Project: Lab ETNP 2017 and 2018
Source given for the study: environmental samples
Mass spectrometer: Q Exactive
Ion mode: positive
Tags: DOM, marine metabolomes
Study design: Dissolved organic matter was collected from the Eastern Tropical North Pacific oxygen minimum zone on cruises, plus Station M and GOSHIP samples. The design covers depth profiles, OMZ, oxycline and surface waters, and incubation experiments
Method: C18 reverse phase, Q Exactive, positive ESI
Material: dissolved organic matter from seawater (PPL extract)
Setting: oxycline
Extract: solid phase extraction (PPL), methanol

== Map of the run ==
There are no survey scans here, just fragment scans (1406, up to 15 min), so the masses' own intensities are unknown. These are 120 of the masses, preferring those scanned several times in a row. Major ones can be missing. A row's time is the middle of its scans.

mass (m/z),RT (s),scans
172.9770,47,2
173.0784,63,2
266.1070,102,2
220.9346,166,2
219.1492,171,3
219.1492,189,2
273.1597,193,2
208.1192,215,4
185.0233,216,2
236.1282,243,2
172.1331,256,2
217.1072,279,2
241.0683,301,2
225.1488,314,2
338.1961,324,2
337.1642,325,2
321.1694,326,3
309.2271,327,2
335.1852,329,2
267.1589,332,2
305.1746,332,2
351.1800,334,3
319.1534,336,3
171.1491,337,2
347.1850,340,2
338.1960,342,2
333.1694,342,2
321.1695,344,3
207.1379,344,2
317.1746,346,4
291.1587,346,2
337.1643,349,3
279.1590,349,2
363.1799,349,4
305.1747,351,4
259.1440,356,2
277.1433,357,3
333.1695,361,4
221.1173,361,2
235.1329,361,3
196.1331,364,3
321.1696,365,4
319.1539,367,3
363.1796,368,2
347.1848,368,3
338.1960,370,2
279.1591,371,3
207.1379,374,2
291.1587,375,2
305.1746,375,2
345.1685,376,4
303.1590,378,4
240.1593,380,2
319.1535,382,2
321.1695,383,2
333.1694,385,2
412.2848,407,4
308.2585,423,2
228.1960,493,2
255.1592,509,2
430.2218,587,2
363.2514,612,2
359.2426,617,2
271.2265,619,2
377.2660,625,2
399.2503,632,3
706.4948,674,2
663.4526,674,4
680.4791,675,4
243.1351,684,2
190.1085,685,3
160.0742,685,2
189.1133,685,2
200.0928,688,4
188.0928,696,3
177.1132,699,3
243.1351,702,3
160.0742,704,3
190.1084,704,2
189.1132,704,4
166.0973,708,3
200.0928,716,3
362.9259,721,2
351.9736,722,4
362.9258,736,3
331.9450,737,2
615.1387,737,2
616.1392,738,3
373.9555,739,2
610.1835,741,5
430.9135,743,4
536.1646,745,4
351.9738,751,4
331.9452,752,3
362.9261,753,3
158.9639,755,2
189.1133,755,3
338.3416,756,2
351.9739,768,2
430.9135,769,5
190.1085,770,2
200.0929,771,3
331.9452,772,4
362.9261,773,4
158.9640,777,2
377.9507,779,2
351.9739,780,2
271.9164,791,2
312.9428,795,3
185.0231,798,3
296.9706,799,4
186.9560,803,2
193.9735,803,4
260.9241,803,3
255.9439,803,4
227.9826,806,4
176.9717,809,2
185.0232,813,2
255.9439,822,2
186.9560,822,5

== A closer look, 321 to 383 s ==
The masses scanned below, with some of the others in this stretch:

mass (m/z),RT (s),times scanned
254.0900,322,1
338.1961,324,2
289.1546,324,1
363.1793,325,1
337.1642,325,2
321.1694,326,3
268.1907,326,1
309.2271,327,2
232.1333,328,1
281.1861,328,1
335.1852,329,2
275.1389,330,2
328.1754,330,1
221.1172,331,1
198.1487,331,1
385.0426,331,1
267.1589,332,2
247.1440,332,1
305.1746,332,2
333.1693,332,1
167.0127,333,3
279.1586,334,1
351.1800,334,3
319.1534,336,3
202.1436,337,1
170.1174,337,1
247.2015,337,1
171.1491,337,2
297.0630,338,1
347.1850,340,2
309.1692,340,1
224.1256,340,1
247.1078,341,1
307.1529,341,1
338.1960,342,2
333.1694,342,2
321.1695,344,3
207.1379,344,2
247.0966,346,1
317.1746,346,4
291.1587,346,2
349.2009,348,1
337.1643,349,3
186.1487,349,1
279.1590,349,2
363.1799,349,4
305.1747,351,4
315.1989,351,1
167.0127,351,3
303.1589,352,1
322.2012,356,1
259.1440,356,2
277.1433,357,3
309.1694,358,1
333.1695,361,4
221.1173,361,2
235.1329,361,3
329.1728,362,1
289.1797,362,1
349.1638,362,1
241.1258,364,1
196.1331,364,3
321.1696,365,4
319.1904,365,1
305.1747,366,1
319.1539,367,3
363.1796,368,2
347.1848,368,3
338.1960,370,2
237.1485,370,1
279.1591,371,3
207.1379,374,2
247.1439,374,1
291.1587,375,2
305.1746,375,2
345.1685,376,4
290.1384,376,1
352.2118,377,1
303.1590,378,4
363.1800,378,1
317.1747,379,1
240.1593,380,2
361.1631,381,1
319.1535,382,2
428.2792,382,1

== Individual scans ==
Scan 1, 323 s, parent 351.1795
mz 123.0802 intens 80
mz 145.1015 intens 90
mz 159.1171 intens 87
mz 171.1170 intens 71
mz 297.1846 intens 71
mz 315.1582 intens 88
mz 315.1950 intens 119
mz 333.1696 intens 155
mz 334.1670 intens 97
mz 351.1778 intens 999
Neutral losses: H2O to 333.1696, 2 H2O to 315.1582, C6H12O6 to 171.1170. Fragments with one fitting formula: 171.1170 C13H15+, 159.1171 C12H15+, 145.1015 C11H13+.

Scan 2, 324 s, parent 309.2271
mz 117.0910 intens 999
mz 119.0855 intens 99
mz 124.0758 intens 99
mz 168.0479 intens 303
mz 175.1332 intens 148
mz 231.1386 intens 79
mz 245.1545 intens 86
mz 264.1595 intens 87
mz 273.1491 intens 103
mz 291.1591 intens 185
Likely formula C15H32O6 ([M+H]+, ion C15H33O6+). A better scan would help confirm this. Estimated probability 0.91.
Peaks:
175.1332 C9H19O3+
119.0855 C9H11+
117.0910 C6H13O2+
Ranked candidates for C15H32O6 [M+H]+:
0.24 PPG (5), CC(O)COC(C)COC(C)COC(C)COC(C)CO
0.05 OCCCOCCCOCCCOCCCOCCCO
0.05 CC(O)COCC(C)OC(C)COCC(C)OC(C)CO
0.03 COC(C)COCC(C)OCCOC(C)COCC(C)O
0.63 not listed

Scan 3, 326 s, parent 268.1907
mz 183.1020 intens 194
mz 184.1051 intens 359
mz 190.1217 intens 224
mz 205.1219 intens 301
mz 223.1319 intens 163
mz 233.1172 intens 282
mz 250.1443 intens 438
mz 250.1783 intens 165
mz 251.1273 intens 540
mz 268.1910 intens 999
Likely formula C15H25NO3 ([M+H]+, ion C15H26NO3+). Estimated probability 0.77.
Peaks:
268.1910 C15H26NO3+ precursor
223.1319 C13H19O3+ (loss of C2H7N)
205.1219 C13H17O2+
190.1217 C12H16NO+
183.1020 C10H15O3+ (loss of C5H11N)

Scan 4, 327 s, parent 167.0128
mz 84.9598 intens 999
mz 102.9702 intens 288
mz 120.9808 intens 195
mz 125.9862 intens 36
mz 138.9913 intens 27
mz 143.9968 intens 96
Likely inorganic or metal-containing ion. Estimated probability 0.80.

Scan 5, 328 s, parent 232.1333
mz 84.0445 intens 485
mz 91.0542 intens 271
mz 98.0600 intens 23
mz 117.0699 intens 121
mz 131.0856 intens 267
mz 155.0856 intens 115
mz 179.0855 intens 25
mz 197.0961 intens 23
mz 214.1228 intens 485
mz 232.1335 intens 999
Composition C14H18NO2+; not identified further. Estimated probability 1.00.
Peaks:
232.1335 C14H18NO2+ precursor
214.1228 C14H16NO+ (loss of H2O)
197.0961 C14H13O+ (loss of H2O + NH3)
179.0855 C14H11+ (loss of 2 H2O + NH3)
155.0856 C12H11+ (loss of C2H7NO2)
131.0856 C10H11+
117.0699 C9H9+
98.0600 C5H8NO+
91.0542 C7H7+
84.0445 C4H6NO+

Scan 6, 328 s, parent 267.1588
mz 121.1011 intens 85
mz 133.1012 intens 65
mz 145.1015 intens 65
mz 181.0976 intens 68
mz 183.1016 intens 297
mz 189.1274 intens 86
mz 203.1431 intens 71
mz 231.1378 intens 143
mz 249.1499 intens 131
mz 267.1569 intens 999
Neutral losses: 2 H2O to 231.1378, CH2O2 + H2O to 203.1431, C6H10O4 to 121.1011. Fragments with one fitting formula: 145.1015 C11H13+, 133.1012 C10H13+, 121.1011 C9H13+.

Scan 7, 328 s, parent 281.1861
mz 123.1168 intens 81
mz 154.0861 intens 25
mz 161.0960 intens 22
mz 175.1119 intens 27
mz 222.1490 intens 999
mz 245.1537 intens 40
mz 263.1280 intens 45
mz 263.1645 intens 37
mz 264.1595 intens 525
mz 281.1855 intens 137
Composition C15H25N2O3+; not identified further. Estimated probability 0.99.
Peaks:
281.1855 C15H25N2O3+ precursor
264.1595 C15H22NO3+ (loss of NH3)
222.1490 C13H20NO2+ (loss of C2H5NO)
123.1168 C9H15+

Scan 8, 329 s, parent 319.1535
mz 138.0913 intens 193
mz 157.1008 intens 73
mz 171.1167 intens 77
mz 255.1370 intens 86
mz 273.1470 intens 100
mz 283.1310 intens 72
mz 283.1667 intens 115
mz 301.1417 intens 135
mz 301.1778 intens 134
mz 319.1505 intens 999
Neutral losses: CH2O2 + H2O to 255.1370, C6H10O5 to 157.1008. Fragments with one fitting formula: 171.1167 C13H15+, 157.1008 C12H13+, 138.0913 C8H12NO+.

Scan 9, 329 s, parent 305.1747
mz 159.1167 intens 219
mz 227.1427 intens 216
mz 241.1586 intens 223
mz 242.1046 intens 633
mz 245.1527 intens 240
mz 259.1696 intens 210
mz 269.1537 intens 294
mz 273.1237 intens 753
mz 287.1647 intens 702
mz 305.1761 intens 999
Composition C18H25O4+; not identified further. Estimated probability 1.00.
Peaks:
305.1761 C18H25O4+ precursor
287.1647 C18H23O3+ (loss of H2O)
269.1537 C18H21O2+ (loss of 2 H2O)
259.1696 C17H23O2+ (loss of CH2O2)
245.1527 C16H21O2+ (loss of C2H4O2)
241.1586 C17H21O+ (loss of CH2O2 + H2O)
227.1427 C16H19O+ (loss of C2H6O3)
159.1167 C12H15+

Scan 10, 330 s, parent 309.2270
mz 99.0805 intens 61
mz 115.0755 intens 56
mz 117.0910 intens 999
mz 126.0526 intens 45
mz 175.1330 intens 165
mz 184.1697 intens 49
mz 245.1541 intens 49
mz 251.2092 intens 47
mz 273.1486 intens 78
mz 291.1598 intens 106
Likely formula C15H32O6 ([M+H]+, ion C15H33O6+). Estimated probability 0.95.
Peaks:
175.1330 C9H19O3+
117.0910 C6H13O2+
115.0755 C6H11O2+
99.0805 C6H11O+

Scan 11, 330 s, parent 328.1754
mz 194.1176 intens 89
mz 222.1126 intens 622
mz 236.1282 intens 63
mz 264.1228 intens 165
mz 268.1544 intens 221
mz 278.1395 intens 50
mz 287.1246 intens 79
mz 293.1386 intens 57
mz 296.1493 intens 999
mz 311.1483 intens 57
Composition C16H26NO6+; not identified further. Estimated probability 1.00.
Peaks:
311.1483 C16H23O6+ (loss of NH3)
296.1493 C15H22NO5+ (loss of CH4O)
293.1386 C16H21O5+ (loss of H2O + NH3)
278.1395 C15H20NO4+
268.1544 C14H22NO4+ (loss of C2H4O2)
264.1228 C14H18NO4+
236.1282 C13H18NO3+ (loss of C3H8O3)
222.1126 C12H16NO3+
194.1176 C11H16NO2+

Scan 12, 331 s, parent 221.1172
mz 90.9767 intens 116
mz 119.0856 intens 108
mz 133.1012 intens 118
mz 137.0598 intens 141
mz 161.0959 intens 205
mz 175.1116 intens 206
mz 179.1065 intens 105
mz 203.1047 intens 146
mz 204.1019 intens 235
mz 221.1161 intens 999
Composition C13H17O3+; not identified further. Estimated probability 1.00.
Peaks:
221.1161 C13H17O3+ precursor
179.1065 C11H15O2+ (loss of C2H2O)
175.1116 C12H15O+ (loss of CH2O2)
161.0959 C11H13O+ (loss of C2H4O2)
137.0598 C8H9O2+ (loss of C5H8O)
133.1012 C10H13+ (loss of C3H4O3)
119.0856 C9H11+

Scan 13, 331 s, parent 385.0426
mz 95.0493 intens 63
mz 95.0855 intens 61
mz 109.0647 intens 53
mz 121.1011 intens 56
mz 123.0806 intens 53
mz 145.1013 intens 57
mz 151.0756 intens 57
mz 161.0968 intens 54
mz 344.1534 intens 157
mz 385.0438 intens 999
Fragments with one fitting formula: 145.1013 C11H13+, 123.0806 C8H11O+, 121.1011 C9H13+, 95.0855 C7H11+, 95.0493 C6H7O+.

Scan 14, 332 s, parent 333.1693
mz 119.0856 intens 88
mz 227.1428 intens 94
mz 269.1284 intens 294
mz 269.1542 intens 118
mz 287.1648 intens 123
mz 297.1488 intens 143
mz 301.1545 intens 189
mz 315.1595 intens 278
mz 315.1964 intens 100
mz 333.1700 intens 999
Composition C19H25O5+; not identified further. Estimated probability 0.97.
Peaks:
333.1700 C19H25O5+ precursor
315.1595 C19H23O4+ (loss of H2O)
297.1488 C19H21O3+ (loss of 2 H2O)
287.1648 C18H23O3+ (loss of CH2O2)
269.1542 C18H21O2+ (loss of CH2O2 + H2O)
227.1428 C16H19O+
119.0856 C9H11+

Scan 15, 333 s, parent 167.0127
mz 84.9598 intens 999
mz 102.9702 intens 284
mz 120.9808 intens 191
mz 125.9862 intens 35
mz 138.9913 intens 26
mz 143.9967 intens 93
Likely inorganic or metal-containing ion. Estimated probability 0.80.

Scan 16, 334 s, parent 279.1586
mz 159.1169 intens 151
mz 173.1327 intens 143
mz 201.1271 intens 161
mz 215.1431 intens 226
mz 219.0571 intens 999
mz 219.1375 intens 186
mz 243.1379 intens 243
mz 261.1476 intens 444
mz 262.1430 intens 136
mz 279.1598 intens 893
Composition C16H23O4+; not identified further. Another ion of the same compound would help confirm this. Estimated probability 0.93.
Peaks:
279.1598 C16H23O4+ precursor
261.1476 C16H21O3+ (loss of H2O)
243.1379 C16H19O2+ (loss of 2 H2O)
219.1375 C14H19O2+ (loss of C2H4O2)
215.1431 C15H19O+ (loss of CH2O2 + H2O)
201.1271 C14H17O+ (loss of C2H6O3)
173.1327 C13H17+
159.1169 C12H15+

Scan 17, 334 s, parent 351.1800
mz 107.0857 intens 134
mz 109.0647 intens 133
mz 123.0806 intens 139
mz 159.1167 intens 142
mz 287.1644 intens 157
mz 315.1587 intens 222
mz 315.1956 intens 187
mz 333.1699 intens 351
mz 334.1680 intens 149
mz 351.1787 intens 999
Likely formula C19H26O6 ([M+H]+, ion C19H27O6+). Estimated probability 0.88.
Peaks:
351.1787 C19H27O6+ precursor
333.1699 C19H25O5+ (loss of H2O)
315.1587 C19H23O4+ (loss of 2 H2O)
287.1644 C18H23O3+ (loss of CH2O2 + H2O)
159.1167 C12H15+
123.0806 C8H11O+
109.0647 C7H9O+
107.0857 C8H11+

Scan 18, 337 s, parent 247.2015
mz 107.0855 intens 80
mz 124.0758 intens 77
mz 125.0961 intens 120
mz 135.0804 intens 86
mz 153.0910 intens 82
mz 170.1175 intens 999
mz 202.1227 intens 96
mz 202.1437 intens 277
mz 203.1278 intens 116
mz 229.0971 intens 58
Neutral losses: C2H7N to 202.1437. Fragments with one fitting formula: 125.0961 C8H13O+. Tentative formulas, best first: C12H27N2O3+, score 0.21.

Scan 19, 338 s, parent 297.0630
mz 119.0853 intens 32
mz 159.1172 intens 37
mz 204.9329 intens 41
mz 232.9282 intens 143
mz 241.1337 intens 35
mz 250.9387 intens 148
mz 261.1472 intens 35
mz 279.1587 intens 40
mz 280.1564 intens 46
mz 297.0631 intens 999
Likely inorganic or metal-containing ion. A better scan would help confirm this. Estimated probability 0.78.

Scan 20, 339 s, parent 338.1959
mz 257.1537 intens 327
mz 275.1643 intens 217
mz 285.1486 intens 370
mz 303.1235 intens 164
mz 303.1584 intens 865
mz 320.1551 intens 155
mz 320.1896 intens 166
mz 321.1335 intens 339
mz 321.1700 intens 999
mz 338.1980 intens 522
Likely formula C18H24O5 ([M+NH4]+, ion C18H28NO5+). Estimated probability 0.97.
Peaks:
338.1980 C18H28NO5+ precursor
321.1700 C18H25O5+ (loss of NH3)
303.1584 C18H23O4+ (loss of H2O + NH3)
285.1486 C18H21O3+ (loss of 2 H2O + NH3)
275.1643 C17H23O3+ (loss of CH5NO2)
257.1537 C17H21O2+

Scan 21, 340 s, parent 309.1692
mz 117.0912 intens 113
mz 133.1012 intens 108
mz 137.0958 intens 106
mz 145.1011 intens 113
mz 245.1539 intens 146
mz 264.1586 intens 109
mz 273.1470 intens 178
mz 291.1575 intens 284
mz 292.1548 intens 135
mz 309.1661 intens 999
Neutral losses: CH2O2 + H2O to 245.1539. Fragments with one fitting formula: 145.1011 C11H13+, 133.1012 C10H13+, 117.0912 C6H13O2+.

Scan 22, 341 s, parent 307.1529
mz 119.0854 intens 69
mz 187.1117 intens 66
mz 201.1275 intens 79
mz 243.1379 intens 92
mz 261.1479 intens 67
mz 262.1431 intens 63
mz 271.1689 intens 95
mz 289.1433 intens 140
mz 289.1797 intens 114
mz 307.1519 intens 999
Neutral losses: H2O to 289.1433, CH2O2 to 261.1479, CH2O2 + H2O to 243.1379. Fragments with one fitting formula: 119.0854 C9H11+.

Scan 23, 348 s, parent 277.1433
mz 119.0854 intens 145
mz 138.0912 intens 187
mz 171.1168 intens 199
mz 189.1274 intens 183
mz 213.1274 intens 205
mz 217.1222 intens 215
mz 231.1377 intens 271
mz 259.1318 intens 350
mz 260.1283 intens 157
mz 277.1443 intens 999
Composition C16H21O4+; not identified further. Estimated probability 0.99.
Peaks:
277.1443 C16H21O4+ precursor
259.1318 C16H19O3+ (loss of H2O)
231.1377 C15H19O2+ (loss of CH2O2)
217.1222 C14H17O2+ (loss of C2H4O2)
213.1274 C15H17O+ (loss of CH2O2 + H2O)
189.1274 C13H17O+ (loss of C3H4O3)
171.1168 C13H15+
119.0854 C9H11+

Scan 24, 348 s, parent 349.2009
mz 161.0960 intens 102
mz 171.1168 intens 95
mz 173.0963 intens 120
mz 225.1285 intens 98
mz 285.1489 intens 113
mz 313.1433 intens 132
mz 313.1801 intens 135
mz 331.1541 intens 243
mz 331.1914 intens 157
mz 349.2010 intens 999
Likely formula C20H28O5 ([M+H]+, ion C20H29O5+). Estimated probability 0.77.
Peaks:
349.2010 C20H29O5+ precursor
331.1914 C20H27O4+ (loss of H2O)
313.1801 C20H25O3+ (loss of 2 H2O)
285.1489 C18H21O3+
173.0963 C12H13O+
171.1168 C13H15+
161.0960 C11H13O+

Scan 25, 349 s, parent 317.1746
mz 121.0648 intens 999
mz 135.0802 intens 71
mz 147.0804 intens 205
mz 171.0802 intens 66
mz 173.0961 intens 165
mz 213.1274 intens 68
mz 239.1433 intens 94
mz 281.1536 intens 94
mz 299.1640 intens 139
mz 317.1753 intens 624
Level 3: related to the [M+H]+ ion of testolactone, CC12CCC3C(CC=C4CC(=O)C=CC43C)C1CCC(=O)O2, with +O (+15.9949 Da). So [M+H]+ of C19H24O4. The scaffold is a hypothesis.
Peaks:
317.1753 C19H25O4+ precursor
299.1640 C19H23O3+ (loss of H2O)
281.1536 C19H21O2+ (loss of 2 H2O)
173.0961 C12H13O+
171.0802 C12H11O+
147.0804 C10H11O+
135.0802 C9H11O+
121.0648 C8H9O+

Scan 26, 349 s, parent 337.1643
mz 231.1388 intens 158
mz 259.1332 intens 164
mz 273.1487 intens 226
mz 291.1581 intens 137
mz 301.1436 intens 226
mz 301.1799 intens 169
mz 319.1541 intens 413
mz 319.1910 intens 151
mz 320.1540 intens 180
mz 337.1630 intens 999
Likely formula C18H24O6 ([M+H]+, ion C18H25O6+). Estimated probability 0.89.
Peaks:
337.1630 C18H25O6+ precursor
319.1541 C18H23O5+ (loss of H2O)
301.1436 C18H21O4+ (loss of 2 H2O)
291.1581 C17H23O4+ (loss of CH2O2)
273.1487 C17H21O3+ (loss of CH2O2 + H2O)
259.1332 C16H19O3+ (loss of C2H6O3)
231.1388 C15H19O2+

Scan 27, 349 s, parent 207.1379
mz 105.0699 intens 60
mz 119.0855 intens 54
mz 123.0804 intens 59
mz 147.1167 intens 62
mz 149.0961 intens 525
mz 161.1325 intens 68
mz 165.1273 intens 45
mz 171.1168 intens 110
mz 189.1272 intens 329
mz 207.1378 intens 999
Likely formula C13H18O2 ([M+H]+, ion C13H19O2+). Estimated probability 0.79.
Peaks:
207.1378 C13H19O2+ precursor
189.1272 C13H17O+ (loss of H2O)
171.1168 C13H15+ (loss of 2 H2O)
165.1273 C11H17O+ (loss of C2H2O)
161.1325 C12H17+ (loss of CH2O2)
149.0961 C10H13O+ (loss of C3H6O)
147.1167 C11H15+ (loss of C2H4O2)
123.0804 C8H11O+ (loss of C5H8O)
119.0855 C9H11+ (loss of C4H8O2)
105.0699 C8H9+
Ranked candidates for C13H18O2 [M+H]+:
0.07 4-Oxo-b-ionone, CC(=O)C=CC1=C(C)C(=O)CCC1(C)C
0.06 CC1=CCC2(O1)C(C)=CC(=O)CC2(C)C
0.05 3,5,5-trimethyl-4-[(E)-3-oxobut-1-enyl]cyclohex-3-en-1-one, CC(=O)C=CC1=C(C)CC(=O)CC1(C)C
0.82 not listed

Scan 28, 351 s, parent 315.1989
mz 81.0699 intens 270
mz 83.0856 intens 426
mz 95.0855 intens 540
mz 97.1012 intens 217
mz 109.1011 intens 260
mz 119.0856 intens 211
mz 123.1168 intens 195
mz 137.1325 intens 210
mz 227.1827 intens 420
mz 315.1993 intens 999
Tentative formulas, best first: C17H31O3S+, score 0.55. If C17H31O3S+: assigned ions: 227.1827 C14H27S+, 137.1325 C10H17+, 123.1168 C9H15+, 119.0856 C9H11+, 109.1011 C8H13+, 97.1012 C7H13+, 95.0855 C7H11+, 83.0856 C6H11+, 81.0699 C6H9+. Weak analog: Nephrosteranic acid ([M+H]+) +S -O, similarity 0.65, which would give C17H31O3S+.

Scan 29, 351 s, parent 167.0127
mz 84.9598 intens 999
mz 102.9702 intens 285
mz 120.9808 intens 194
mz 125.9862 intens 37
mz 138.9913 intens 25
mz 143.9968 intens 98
Likely inorganic or metal-containing ion. Estimated probability 0.80.

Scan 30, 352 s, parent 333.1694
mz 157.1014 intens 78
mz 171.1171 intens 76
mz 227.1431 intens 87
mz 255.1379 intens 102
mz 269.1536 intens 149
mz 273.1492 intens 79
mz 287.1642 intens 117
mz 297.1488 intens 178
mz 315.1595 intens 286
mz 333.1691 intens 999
Composition C19H25O5+; not identified further. Estimated probability 1.00.
Peaks:
333.1691 C19H25O5+ precursor
315.1595 C19H23O4+ (loss of H2O)
297.1488 C19H21O3+ (loss of 2 H2O)
287.1642 C18H23O3+ (loss of CH2O2)
273.1492 C17H21O3+ (loss of C2H4O2)
269.1536 C18H21O2+ (loss of CH2O2 + H2O)
255.1379 C17H19O2+ (loss of C2H6O3)
227.1431 C16H19O+
171.1171 C13H15+
157.1014 C12H13+

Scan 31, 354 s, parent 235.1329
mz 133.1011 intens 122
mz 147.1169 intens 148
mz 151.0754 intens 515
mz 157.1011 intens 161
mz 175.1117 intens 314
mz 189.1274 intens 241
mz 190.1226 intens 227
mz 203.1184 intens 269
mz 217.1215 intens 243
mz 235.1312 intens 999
Neutral losses: H2O to 217.1215, CH2O2 to 189.1274, C2H4O2 to 175.1117. Fragments with one fitting formula: 157.1011 C12H13+, 147.1169 C11H15+, 133.1011 C10H13+.

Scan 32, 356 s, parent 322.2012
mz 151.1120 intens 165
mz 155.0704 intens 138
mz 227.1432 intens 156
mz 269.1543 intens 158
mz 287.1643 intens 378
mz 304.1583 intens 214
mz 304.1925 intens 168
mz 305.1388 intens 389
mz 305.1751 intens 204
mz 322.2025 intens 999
Composition C18H28NO4+; not identified further. Estimated probability 0.99.
Peaks:
322.2025 C18H28NO4+ precursor
305.1751 C18H25O4+ (loss of NH3)
287.1643 C18H23O3+ (loss of H2O + NH3)
269.1543 C18H21O2+ (loss of 2 H2O + NH3)
227.1432 C16H19O+
155.0704 C8H11O3+
151.1120 C10H15O+

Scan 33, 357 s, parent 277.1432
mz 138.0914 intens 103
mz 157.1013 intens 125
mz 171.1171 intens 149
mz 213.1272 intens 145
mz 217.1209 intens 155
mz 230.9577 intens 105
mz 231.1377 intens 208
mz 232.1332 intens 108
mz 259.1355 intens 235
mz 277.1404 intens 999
Neutral losses: CH2O2 to 231.1377, CH2O2 + H2O to 213.1272. Fragments with one fitting formula: 171.1171 C13H15+, 157.1013 C12H13+, 138.0914 C8H12NO+.

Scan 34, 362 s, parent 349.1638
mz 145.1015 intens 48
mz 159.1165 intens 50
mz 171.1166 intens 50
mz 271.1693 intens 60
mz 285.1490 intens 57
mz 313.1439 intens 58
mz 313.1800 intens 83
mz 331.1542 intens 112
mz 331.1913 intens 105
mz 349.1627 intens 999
[M+H]+ of C19H24O6, probably CC1CC(=O)C(=O)C2(C)C1CC(=O)C1(C)C3C(=O)OC(C3C)C(O)C21. Estimated probability 0.75.
Peaks:
349.1627 C19H25O6+ precursor
331.1542 C19H23O5+ (loss of H2O)
313.1439 C19H21O4+ (loss of 2 H2O)
285.1490 C18H21O3+ (loss of CH2O2 + H2O)
271.1693 C18H23O2+ (loss of CH2O4)
171.1166 C13H15+
159.1165 C12H15+
145.1015 C11H13+
Ranked candidates:
0.75 CC1CC(=O)C(=O)C2(C)C1CC(=O)C1(C)C3C(=O)OC(C3C)C(O)C21 as [M+H]+
0.05 Longilactone, CC1=CC(=O)C(O)C2(C)C1C(O)C1OC(=O)C3C(C)C(O)C(O)C2C13C as [M+H-H2O]+
0.04 Abyssomicin I, CC1CCC(=O)C2=C3OC4(C)C(C)CC3(OC2=O)C(C=CC1O)C4O as [M+H]+
0.16 not listed

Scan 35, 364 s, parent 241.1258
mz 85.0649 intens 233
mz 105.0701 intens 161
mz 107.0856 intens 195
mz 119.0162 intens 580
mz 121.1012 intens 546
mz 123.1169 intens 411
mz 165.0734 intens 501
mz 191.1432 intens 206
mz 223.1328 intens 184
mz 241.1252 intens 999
Tentative formulas, best first: C13H21O2S+, score 0.87. If C13H21O2S+: assigned product ions: 191.1432 C13H19O+, 165.0734 C10H13S+, 123.1169 C9H15+, 121.1012 C9H13+, 119.0162 C4H7O2S+, 107.0856 C8H11+, 105.0701 C8H9+, 85.0649 C5H9O+.

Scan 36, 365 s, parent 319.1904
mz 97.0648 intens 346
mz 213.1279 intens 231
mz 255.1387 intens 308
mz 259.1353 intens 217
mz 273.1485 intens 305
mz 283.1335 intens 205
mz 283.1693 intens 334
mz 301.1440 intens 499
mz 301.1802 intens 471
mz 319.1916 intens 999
Composition C19H27O4+; not identified further. Estimated probability 0.98.
Peaks:
319.1916 C19H27O4+ precursor
301.1802 C19H25O3+ (loss of H2O)
283.1693 C19H23O2+ (loss of 2 H2O)
273.1485 C17H21O3+ (loss of C2H6O)
255.1387 C17H19O2+
213.1279 C15H17O+
97.0648 C6H9O+

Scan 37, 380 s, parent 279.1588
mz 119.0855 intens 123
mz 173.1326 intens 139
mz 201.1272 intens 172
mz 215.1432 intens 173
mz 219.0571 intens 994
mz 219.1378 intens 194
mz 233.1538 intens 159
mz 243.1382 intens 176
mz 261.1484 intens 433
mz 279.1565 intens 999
Likely formula C16H22O4 ([M+H]+, ion C16H23O4+). Estimated probability 0.95.
Peaks:
279.1565 C16H23O4+ precursor
261.1484 C16H21O3+ (loss of H2O)
243.1382 C16H19O2+ (loss of 2 H2O)
233.1538 C15H21O2+ (loss of CH2O2)
219.1378 C14H19O2+ (loss of C2H4O2)
215.1432 C15H19O+ (loss of CH2O2 + H2O)
201.1272 C14H17O+ (loss of C2H6O3)
173.1326 C13H17+
119.0855 C9H11+

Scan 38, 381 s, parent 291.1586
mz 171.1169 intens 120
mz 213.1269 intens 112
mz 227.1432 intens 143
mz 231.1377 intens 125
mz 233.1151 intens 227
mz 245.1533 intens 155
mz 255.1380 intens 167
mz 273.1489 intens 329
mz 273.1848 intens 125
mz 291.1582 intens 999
Composition C17H23O4+; not identified further. Estimated probability 0.99.
Peaks:
291.1582 C17H23O4+ precursor
273.1489 C17H21O3+ (loss of H2O)
255.1380 C17H19O2+ (loss of 2 H2O)
245.1533 C16H21O2+ (loss of CH2O2)
231.1377 C15H19O2+ (loss of C2H4O2)
227.1432 C16H19O+ (loss of CH2O2 + H2O)
213.1269 C15H17O+ (loss of C2H6O3)
171.1169 C13H15+

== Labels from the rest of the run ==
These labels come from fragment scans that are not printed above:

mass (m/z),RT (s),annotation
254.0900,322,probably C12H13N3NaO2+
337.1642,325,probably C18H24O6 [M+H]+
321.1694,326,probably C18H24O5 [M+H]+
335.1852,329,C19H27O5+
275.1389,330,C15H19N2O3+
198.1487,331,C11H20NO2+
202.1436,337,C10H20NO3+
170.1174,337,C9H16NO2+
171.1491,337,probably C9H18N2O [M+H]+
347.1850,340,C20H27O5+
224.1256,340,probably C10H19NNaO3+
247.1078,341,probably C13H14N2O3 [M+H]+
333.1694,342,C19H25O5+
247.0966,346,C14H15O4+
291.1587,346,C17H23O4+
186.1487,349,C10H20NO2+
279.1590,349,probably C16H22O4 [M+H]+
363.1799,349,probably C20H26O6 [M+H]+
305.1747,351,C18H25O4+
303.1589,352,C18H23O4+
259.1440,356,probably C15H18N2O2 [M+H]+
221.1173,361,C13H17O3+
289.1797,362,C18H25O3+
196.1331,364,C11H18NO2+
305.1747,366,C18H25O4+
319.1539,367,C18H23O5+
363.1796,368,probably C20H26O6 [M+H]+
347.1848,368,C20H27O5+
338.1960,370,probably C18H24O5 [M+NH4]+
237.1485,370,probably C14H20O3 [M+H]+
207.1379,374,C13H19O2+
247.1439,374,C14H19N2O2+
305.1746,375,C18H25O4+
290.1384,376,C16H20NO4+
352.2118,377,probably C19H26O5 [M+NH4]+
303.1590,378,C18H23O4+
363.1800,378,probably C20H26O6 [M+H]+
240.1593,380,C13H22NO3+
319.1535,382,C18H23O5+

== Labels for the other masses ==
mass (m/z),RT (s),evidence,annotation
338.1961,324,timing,probably [M+NH4]+ of the molecule that gives 321.1694 (C18H24O5)
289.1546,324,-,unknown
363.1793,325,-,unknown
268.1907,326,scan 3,probably C15H25NO3 [M+H]+
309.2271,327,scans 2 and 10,probably C15H32O6 [M+H]+
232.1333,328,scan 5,C14H18NO2+
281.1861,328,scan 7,C15H25N2O3+
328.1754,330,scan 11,C16H26NO6+
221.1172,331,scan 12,C13H17O3+
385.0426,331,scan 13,unknown
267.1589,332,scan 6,unknown
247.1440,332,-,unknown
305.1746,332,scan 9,C18H25O4+
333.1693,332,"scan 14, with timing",probably [M+H-H2O]+ of the molecule that gives 351.1800 (C19H26O6)
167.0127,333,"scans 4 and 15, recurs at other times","probably an inorganic or metal-containing ion (perhaps background, or a peak's tail)"
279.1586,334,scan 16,probably C16H23O4+
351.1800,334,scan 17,probably C19H26O6 [M+H]+
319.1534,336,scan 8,unknown
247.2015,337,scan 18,unknown
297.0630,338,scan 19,probably an inorganic or metal-containing ion
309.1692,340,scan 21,unknown
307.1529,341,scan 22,unknown
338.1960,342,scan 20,probably C18H24O5 [M+NH4]+
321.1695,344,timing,probably [M+H]+ of the molecule that gives 338.1960 (C18H24O5)
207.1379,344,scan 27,probably C13H18O2 [M+H]+
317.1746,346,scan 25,probably C19H24O4 [M+H]+
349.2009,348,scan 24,probably C20H28O5 [M+H]+
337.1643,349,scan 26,probably C18H24O6 [M+H]+
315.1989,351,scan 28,unknown
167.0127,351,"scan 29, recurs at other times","probably an inorganic or metal-containing ion (perhaps background, or a peak's tail)"
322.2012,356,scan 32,C18H28NO4+
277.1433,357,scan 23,C16H21O4+
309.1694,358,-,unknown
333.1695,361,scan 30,C19H25O5+
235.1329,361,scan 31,unknown
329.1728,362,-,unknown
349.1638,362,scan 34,"likely CC1CC(=O)C(=O)C2(C)C1CC(=O)C1(C)C3C(=O)OC(C3C)C(O)C21, C19H24O6 [M+H]+"
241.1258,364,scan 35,unknown
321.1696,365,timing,probably [M+H]+ of the molecule that gives 338.1960 (C18H24O5)
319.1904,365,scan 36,C19H27O4+
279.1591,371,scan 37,probably C16H22O4 [M+H]+
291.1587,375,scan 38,C17H23O4+
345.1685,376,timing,probably [M+H-H2O]+ of the molecule that gives 363.1800 (C20H26O6)
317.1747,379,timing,probably [M+H-H2O]+ of the molecule that gives 352.2118 (C19H26O5)
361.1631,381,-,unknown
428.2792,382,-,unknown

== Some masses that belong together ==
- At 326 s, 2 masses probably come from one molecule, C18H24O5: 321.1694 [M+H]+ and 338.1961 [M+NH4]+.
- At 334 s, 2 masses probably come from one molecule, C19H26O6: 351.1800 [M+H]+ and 333.1693 [M+H-H2O]+.
- At 342 s, 2 masses probably come from one molecule, C18H24O5: 338.1960 [M+NH4]+ and 321.1695 [M+H]+.
- At 370 s, 2 masses probably come from one molecule, C18H24O5: 338.1960 [M+NH4]+ and 321.1696 [M+H]+.
- At 377 s, 2 masses probably come from one molecule, C19H26O5: 352.2118 [M+NH4]+ and 317.1747 [M+H-H2O]+.
- At 378 s, 2 masses probably come from one molecule, C20H26O6: 363.1800 [M+H]+ and 345.1685 [M+H-H2O]+.